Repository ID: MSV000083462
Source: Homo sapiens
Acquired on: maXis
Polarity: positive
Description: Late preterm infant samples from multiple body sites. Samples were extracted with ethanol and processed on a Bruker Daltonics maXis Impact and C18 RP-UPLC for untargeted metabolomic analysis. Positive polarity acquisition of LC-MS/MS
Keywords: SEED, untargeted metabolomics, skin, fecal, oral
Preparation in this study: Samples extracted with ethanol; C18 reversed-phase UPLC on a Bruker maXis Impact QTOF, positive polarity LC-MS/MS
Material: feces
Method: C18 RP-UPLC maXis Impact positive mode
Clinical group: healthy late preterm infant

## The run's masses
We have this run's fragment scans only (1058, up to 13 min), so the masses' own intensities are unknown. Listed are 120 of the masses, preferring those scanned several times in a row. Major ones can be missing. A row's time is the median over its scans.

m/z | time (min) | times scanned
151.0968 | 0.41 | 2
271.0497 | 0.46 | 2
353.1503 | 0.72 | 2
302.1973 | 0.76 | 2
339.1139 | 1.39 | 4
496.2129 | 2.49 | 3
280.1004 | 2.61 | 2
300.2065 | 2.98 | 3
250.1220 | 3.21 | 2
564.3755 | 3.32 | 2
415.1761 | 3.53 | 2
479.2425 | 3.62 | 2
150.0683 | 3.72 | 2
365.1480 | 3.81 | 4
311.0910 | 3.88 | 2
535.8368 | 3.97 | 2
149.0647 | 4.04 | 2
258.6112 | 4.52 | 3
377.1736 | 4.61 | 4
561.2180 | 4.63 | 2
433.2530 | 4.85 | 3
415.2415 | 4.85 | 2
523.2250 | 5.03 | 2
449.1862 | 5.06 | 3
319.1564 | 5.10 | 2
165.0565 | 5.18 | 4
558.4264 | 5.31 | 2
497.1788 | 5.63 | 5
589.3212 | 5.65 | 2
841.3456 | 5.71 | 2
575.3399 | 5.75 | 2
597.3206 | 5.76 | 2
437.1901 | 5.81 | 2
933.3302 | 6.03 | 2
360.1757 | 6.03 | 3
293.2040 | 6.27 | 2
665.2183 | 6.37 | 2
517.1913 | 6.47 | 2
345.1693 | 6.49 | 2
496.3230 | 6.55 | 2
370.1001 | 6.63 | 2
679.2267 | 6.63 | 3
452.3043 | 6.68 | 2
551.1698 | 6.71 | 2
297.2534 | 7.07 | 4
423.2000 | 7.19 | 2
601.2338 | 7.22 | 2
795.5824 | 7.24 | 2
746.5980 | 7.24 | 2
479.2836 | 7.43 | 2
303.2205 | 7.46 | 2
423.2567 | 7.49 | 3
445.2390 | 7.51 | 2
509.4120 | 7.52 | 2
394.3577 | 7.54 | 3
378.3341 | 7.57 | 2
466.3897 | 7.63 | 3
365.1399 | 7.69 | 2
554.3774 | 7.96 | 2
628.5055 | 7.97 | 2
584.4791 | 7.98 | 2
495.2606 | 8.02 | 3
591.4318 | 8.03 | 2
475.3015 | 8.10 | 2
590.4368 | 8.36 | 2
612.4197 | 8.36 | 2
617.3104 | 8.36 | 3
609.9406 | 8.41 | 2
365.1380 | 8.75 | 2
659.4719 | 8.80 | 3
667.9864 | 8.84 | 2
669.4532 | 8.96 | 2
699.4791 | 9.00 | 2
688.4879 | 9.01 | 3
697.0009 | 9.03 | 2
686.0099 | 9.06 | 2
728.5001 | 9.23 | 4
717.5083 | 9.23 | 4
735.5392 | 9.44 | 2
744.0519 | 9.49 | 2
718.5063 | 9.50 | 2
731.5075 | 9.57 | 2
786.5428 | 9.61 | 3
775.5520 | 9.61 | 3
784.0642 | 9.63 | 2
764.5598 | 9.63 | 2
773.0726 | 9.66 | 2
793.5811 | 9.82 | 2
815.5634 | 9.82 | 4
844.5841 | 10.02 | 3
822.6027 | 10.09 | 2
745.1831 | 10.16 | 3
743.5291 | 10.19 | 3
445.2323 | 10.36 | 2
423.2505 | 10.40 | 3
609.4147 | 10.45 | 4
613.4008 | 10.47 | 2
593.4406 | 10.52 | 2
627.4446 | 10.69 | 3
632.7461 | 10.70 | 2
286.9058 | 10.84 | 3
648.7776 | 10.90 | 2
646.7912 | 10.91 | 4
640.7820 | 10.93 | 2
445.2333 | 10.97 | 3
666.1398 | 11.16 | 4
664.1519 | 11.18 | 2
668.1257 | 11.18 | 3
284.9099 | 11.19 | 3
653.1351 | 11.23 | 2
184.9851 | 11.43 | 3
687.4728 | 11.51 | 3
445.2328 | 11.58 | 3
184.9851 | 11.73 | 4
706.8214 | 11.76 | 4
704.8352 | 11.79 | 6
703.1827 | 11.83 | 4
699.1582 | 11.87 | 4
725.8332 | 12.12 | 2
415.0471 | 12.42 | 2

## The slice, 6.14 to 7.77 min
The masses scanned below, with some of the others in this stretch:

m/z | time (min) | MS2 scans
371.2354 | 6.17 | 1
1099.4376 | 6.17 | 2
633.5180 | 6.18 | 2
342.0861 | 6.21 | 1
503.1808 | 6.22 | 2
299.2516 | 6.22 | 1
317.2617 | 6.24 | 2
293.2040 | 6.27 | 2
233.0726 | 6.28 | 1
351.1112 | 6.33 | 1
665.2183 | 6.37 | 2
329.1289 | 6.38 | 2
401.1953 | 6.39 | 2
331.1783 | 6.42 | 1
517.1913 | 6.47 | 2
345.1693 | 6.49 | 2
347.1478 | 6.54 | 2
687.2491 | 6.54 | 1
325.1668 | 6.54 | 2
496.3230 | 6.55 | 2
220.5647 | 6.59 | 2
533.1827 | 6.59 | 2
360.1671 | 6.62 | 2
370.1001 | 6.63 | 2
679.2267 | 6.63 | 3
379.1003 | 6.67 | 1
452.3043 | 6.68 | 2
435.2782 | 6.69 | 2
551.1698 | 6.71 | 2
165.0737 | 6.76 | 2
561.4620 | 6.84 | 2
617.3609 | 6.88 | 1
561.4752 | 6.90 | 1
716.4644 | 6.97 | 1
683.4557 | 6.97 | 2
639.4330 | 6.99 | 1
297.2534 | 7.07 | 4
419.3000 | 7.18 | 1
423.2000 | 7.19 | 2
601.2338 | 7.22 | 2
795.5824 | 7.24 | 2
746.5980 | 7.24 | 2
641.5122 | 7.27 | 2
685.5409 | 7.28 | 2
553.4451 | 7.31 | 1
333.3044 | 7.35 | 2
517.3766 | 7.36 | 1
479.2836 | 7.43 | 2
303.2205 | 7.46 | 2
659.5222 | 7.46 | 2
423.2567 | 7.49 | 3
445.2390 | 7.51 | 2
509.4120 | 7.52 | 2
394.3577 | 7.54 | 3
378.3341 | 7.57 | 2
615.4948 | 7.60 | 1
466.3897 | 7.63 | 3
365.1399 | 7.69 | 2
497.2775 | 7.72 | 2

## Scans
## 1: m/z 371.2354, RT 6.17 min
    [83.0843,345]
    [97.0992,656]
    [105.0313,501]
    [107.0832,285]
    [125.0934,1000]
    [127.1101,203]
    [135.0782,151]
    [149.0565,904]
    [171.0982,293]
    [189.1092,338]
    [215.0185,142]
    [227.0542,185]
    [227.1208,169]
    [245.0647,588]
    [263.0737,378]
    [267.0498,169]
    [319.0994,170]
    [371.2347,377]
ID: Low-mass fragments fit 83.0843 C6H11+.

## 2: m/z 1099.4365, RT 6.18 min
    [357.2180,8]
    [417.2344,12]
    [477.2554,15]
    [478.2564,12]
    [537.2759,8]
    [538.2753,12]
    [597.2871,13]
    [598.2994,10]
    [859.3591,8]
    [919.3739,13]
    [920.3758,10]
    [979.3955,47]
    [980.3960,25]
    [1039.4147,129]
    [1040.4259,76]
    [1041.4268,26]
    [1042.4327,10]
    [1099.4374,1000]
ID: Precursor loses C2H4O2 to 1039.4147, C6H12O6 to 919.3739.

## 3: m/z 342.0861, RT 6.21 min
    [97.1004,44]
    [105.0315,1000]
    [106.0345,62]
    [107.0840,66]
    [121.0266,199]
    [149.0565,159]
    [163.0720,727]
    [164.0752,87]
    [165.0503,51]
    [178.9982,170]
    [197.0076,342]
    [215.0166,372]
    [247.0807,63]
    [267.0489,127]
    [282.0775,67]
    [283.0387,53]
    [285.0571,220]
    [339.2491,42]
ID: Unassigned.

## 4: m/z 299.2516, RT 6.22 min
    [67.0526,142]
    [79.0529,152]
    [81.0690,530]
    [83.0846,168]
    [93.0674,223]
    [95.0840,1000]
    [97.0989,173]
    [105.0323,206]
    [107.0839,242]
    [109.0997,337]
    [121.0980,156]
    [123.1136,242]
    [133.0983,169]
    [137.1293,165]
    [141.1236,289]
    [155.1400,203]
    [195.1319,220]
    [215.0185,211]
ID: Low-mass fragments fit 83.0846 C6H11+. Tentative formulas, best first: C17H35N2S+, score 0.18; C20H31N2+, score 0.11.

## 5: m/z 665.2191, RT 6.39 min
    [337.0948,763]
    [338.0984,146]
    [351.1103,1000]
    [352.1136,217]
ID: Tentative formulas, best first: C42H33O8+, score 0.14.

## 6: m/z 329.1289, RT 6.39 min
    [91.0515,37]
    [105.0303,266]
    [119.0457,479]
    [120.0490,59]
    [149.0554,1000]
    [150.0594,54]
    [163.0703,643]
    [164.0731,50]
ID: Tentative formulas, best first: C13H21N4O4S+, score 0.10.

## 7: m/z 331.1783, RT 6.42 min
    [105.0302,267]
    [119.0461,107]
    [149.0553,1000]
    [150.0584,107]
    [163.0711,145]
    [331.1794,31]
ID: Tentative formulas, best first: C15H28N2O4P+, score 0.24.

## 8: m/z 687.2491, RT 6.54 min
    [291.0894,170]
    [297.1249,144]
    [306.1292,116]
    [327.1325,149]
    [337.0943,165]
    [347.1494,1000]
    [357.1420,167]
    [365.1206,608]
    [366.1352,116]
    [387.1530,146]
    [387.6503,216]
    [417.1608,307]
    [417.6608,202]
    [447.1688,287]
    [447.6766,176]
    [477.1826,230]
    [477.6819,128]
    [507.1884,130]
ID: Precursor loses C6H12O6 to 507.1884. Tentative formulas, best first: C31H43O17+, score 0.24.

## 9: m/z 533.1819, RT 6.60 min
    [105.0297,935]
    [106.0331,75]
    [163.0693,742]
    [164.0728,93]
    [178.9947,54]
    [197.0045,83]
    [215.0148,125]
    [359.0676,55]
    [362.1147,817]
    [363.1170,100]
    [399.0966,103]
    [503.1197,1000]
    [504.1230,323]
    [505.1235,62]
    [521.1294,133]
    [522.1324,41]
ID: Tentative composition C30H29O9+. Another ion of the same compound would help confirm this. Much of the strong signal is not assigned to this ion.

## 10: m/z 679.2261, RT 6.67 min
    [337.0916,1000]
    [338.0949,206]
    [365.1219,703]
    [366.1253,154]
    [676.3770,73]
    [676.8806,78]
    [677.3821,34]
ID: Tentative formulas, best first: C32H39O16+, score 0.43.

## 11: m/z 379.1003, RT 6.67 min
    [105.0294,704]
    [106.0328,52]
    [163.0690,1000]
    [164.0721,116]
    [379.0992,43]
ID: Tentative formulas, best first: C18H18F2N2O3P+, score 0.16.

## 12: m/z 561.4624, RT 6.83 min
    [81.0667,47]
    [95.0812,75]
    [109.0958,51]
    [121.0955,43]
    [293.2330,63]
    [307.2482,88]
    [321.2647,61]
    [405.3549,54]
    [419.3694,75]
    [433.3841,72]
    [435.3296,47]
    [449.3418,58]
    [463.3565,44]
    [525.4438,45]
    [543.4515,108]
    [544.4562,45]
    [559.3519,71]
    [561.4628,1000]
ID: Precursor loses H2O to 543.4515, 2 H2O to 525.4438. Low-mass fragments fit 121.0955 C4H13N2O2+.

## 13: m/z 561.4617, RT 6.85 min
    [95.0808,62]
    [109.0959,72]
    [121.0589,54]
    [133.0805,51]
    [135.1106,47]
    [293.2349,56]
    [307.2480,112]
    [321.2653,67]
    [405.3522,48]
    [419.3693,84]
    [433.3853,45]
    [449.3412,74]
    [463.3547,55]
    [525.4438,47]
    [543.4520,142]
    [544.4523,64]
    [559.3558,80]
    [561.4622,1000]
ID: Precursor loses H2O to 543.4520, 2 H2O to 525.4438.

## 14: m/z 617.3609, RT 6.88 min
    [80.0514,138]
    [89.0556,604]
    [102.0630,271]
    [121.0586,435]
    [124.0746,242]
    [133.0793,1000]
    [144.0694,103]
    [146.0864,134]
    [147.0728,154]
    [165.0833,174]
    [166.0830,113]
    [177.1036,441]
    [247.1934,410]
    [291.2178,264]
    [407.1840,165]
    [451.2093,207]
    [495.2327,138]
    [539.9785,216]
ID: Low-mass fragments fit 80.0514 C5H6N+.

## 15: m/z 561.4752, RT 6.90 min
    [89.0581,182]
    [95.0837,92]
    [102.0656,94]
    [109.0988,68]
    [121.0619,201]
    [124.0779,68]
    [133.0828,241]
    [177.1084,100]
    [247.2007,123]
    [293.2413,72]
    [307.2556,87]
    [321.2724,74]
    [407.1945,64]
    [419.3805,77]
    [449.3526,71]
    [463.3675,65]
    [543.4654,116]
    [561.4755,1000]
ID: Precursor loses H2O to 543.4654. Low-mass fragments fit 89.0581 C4H9O2+. Possible markers: 89.0581 (polyethylene glycol unit).

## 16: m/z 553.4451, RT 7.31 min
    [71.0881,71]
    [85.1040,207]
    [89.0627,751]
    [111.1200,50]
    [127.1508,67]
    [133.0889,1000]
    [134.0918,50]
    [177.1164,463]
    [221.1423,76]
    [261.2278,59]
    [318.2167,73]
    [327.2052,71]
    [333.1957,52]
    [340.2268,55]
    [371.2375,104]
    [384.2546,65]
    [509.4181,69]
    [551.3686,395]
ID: Ion formula C28H61N2O8+; adduct and structure open. Another ion of the same compound would help confirm this.
Peaks: 509.4181 C26H57N2O7+ (loss of C2H4O) | 371.2375 C15H35N2O8+ (loss of C13H26) | 327.2052 C14H31O8+

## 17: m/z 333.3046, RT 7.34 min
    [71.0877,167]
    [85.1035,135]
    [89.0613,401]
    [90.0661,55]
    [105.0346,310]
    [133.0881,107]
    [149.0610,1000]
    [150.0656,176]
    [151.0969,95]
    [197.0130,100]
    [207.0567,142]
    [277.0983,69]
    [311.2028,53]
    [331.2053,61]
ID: Tentative composition C19H41O4+. A better scan would help confirm this.

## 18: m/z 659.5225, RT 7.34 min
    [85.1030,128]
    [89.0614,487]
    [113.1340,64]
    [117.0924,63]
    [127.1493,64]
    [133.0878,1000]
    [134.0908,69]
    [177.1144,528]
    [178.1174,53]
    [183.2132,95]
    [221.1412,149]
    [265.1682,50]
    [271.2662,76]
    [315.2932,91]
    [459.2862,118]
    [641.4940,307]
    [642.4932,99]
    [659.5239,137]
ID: Low-mass fragments fit 127.1493 C9H19+, 113.1340 C8H17+, 89.0614 C4H9O2+, 85.1030 C6H13+. Possible markers: 89.0614 (polyethylene glycol unit).

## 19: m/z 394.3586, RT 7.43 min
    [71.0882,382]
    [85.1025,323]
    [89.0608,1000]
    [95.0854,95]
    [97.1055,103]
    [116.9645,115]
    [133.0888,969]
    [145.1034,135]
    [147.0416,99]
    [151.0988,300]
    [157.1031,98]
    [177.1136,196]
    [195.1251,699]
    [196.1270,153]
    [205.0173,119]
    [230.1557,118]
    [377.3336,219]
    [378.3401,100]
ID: Precursor loses NH3 to 377.3336. Low-mass fragments fit 89.0608 C4H9O2+, 85.1025 C6H13+. Possible markers: 89.0608 (polyethylene glycol unit).

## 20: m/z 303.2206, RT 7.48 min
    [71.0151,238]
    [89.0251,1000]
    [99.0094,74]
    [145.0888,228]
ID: [M+H]+ of C16H30O5; best candidate, uncertain: dibutyl 2-butoxybutanedioate, CCCCOC(=O)CC(OCCCC)C(=O)OCCCC. A better scan would help confirm this.
Ranked candidates for C16H30O5 [M+H]+: dibutyl 2-butoxybutanedioate, CCCCOC(=O)CC(OCCCC)C(=O)OCCCC, p=0.51 | bis(2-methylpropyl) 2-(2-methylpropoxy)butanedioate, CC(C)COC(=O)CC(OCC(C)C)C(=O)OCC(C)C, p=0.08 | something else, p=0.41
Peaks: 99.0094 C4H3O3+ | 89.0251 C3H5O3+

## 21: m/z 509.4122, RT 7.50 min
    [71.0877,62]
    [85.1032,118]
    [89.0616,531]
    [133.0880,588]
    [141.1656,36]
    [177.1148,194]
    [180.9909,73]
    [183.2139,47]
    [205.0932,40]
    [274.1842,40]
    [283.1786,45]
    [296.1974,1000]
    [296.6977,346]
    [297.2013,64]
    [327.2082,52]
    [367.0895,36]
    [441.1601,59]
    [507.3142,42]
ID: Low-mass fragments fit 89.0616 C4H9O2+, 85.1032 C6H13+. Possible markers: 89.0616 (polyethylene glycol unit).

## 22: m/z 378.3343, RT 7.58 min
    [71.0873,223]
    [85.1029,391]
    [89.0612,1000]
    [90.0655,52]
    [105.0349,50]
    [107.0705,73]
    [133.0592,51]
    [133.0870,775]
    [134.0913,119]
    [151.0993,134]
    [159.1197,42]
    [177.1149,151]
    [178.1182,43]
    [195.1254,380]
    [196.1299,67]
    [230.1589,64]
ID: Low-mass fragments fit 89.0612 C4H9O2+, 85.1029 C6H13+, 71.0873 C5H11+. Possible markers: 89.0612 (polyethylene glycol unit).

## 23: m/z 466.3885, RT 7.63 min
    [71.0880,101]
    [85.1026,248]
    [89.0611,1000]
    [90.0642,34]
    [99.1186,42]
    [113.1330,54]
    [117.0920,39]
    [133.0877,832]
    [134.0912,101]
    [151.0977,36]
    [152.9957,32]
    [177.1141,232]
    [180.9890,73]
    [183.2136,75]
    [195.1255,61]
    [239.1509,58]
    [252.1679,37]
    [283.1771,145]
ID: Low-mass fragments fit 113.1330 C8H17+, 89.0611 C4H9O2+, 85.1026 C6H13+. Possible markers: 89.0611 (polyethylene glycol unit).

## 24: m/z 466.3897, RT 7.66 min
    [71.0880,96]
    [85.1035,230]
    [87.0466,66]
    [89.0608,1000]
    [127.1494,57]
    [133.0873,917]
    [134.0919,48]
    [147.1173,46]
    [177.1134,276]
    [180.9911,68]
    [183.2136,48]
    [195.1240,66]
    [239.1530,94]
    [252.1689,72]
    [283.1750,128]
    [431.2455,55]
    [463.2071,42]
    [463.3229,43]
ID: Low-mass fragments fit 127.1494 C9H19+, 89.0608 C4H9O2+. Possible markers: 89.0608 (polyethylene glycol unit).

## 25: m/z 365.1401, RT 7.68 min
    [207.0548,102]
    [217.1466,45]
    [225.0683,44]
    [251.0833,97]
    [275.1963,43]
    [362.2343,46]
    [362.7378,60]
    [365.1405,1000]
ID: Tentative composition C20H22NaO5+. A better scan would help confirm this.

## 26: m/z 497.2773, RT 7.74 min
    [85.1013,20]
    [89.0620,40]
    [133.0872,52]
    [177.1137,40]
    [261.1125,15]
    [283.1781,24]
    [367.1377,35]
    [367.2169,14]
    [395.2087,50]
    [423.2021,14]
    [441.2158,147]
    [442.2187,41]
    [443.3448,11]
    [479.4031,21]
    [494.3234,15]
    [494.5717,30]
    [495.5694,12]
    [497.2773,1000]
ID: Tentative composition C24H42NaO9+. A better scan would help confirm this.

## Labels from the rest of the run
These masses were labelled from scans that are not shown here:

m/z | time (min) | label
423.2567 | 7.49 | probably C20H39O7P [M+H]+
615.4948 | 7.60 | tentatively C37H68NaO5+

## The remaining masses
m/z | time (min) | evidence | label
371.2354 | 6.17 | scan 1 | no label
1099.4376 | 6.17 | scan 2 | no label
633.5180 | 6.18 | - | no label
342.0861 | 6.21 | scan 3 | no label
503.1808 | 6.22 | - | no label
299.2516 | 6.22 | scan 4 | no label
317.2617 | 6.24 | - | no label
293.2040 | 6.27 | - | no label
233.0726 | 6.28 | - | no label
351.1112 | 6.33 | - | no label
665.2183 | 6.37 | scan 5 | no label
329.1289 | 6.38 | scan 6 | no label
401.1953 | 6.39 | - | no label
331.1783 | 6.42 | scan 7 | no label
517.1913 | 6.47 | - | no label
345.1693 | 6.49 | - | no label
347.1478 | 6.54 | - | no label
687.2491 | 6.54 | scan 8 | no label
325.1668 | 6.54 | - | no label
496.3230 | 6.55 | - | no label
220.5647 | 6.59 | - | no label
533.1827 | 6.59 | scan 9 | tentatively C30H29O9+ (the spectrum may be mixed)
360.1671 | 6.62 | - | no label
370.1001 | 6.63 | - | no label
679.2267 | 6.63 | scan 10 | no label
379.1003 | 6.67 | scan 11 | no label
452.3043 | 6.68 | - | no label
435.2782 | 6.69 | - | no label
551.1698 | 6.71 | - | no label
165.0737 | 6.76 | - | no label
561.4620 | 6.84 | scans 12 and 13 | no label
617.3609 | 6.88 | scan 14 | no label
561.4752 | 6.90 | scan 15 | no label
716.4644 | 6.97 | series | probably an ethoxylated polymer, in a series 44.026 Da apart in neutral mass
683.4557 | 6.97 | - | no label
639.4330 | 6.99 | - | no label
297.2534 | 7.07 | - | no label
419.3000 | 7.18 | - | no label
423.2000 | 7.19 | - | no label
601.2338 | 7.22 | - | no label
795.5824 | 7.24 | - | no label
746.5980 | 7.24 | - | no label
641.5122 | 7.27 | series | probably an ethoxylated polymer, in a series 44.026 Da apart in neutral mass
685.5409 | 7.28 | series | probably an ethoxylated polymer, in a series 44.026 Da apart in neutral mass
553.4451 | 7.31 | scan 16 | probably C28H61N2O8+
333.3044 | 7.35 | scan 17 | tentatively C19H41O4+
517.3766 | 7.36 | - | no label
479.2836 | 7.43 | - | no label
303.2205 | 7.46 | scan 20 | tentatively dibutyl 2-butoxybutanedioate, C16H30O5 [M+H]+, usually a lab contaminant
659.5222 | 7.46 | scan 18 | no label
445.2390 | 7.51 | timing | probably [M+Na]+ of the molecule that gives 423.2567 (C20H39O7P)
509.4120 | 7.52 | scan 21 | no label
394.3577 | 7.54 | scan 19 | no label
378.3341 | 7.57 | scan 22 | no label
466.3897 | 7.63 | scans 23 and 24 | no label
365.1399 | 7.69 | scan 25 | tentatively C20H22NaO5+
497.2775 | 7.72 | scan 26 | tentatively C24H42NaO9+

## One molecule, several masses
- At 7.49 min, 2 masses probably come from one molecule, C20H39O7P: 423.2567 [M+H]+ and 445.2390 [M+Na]+.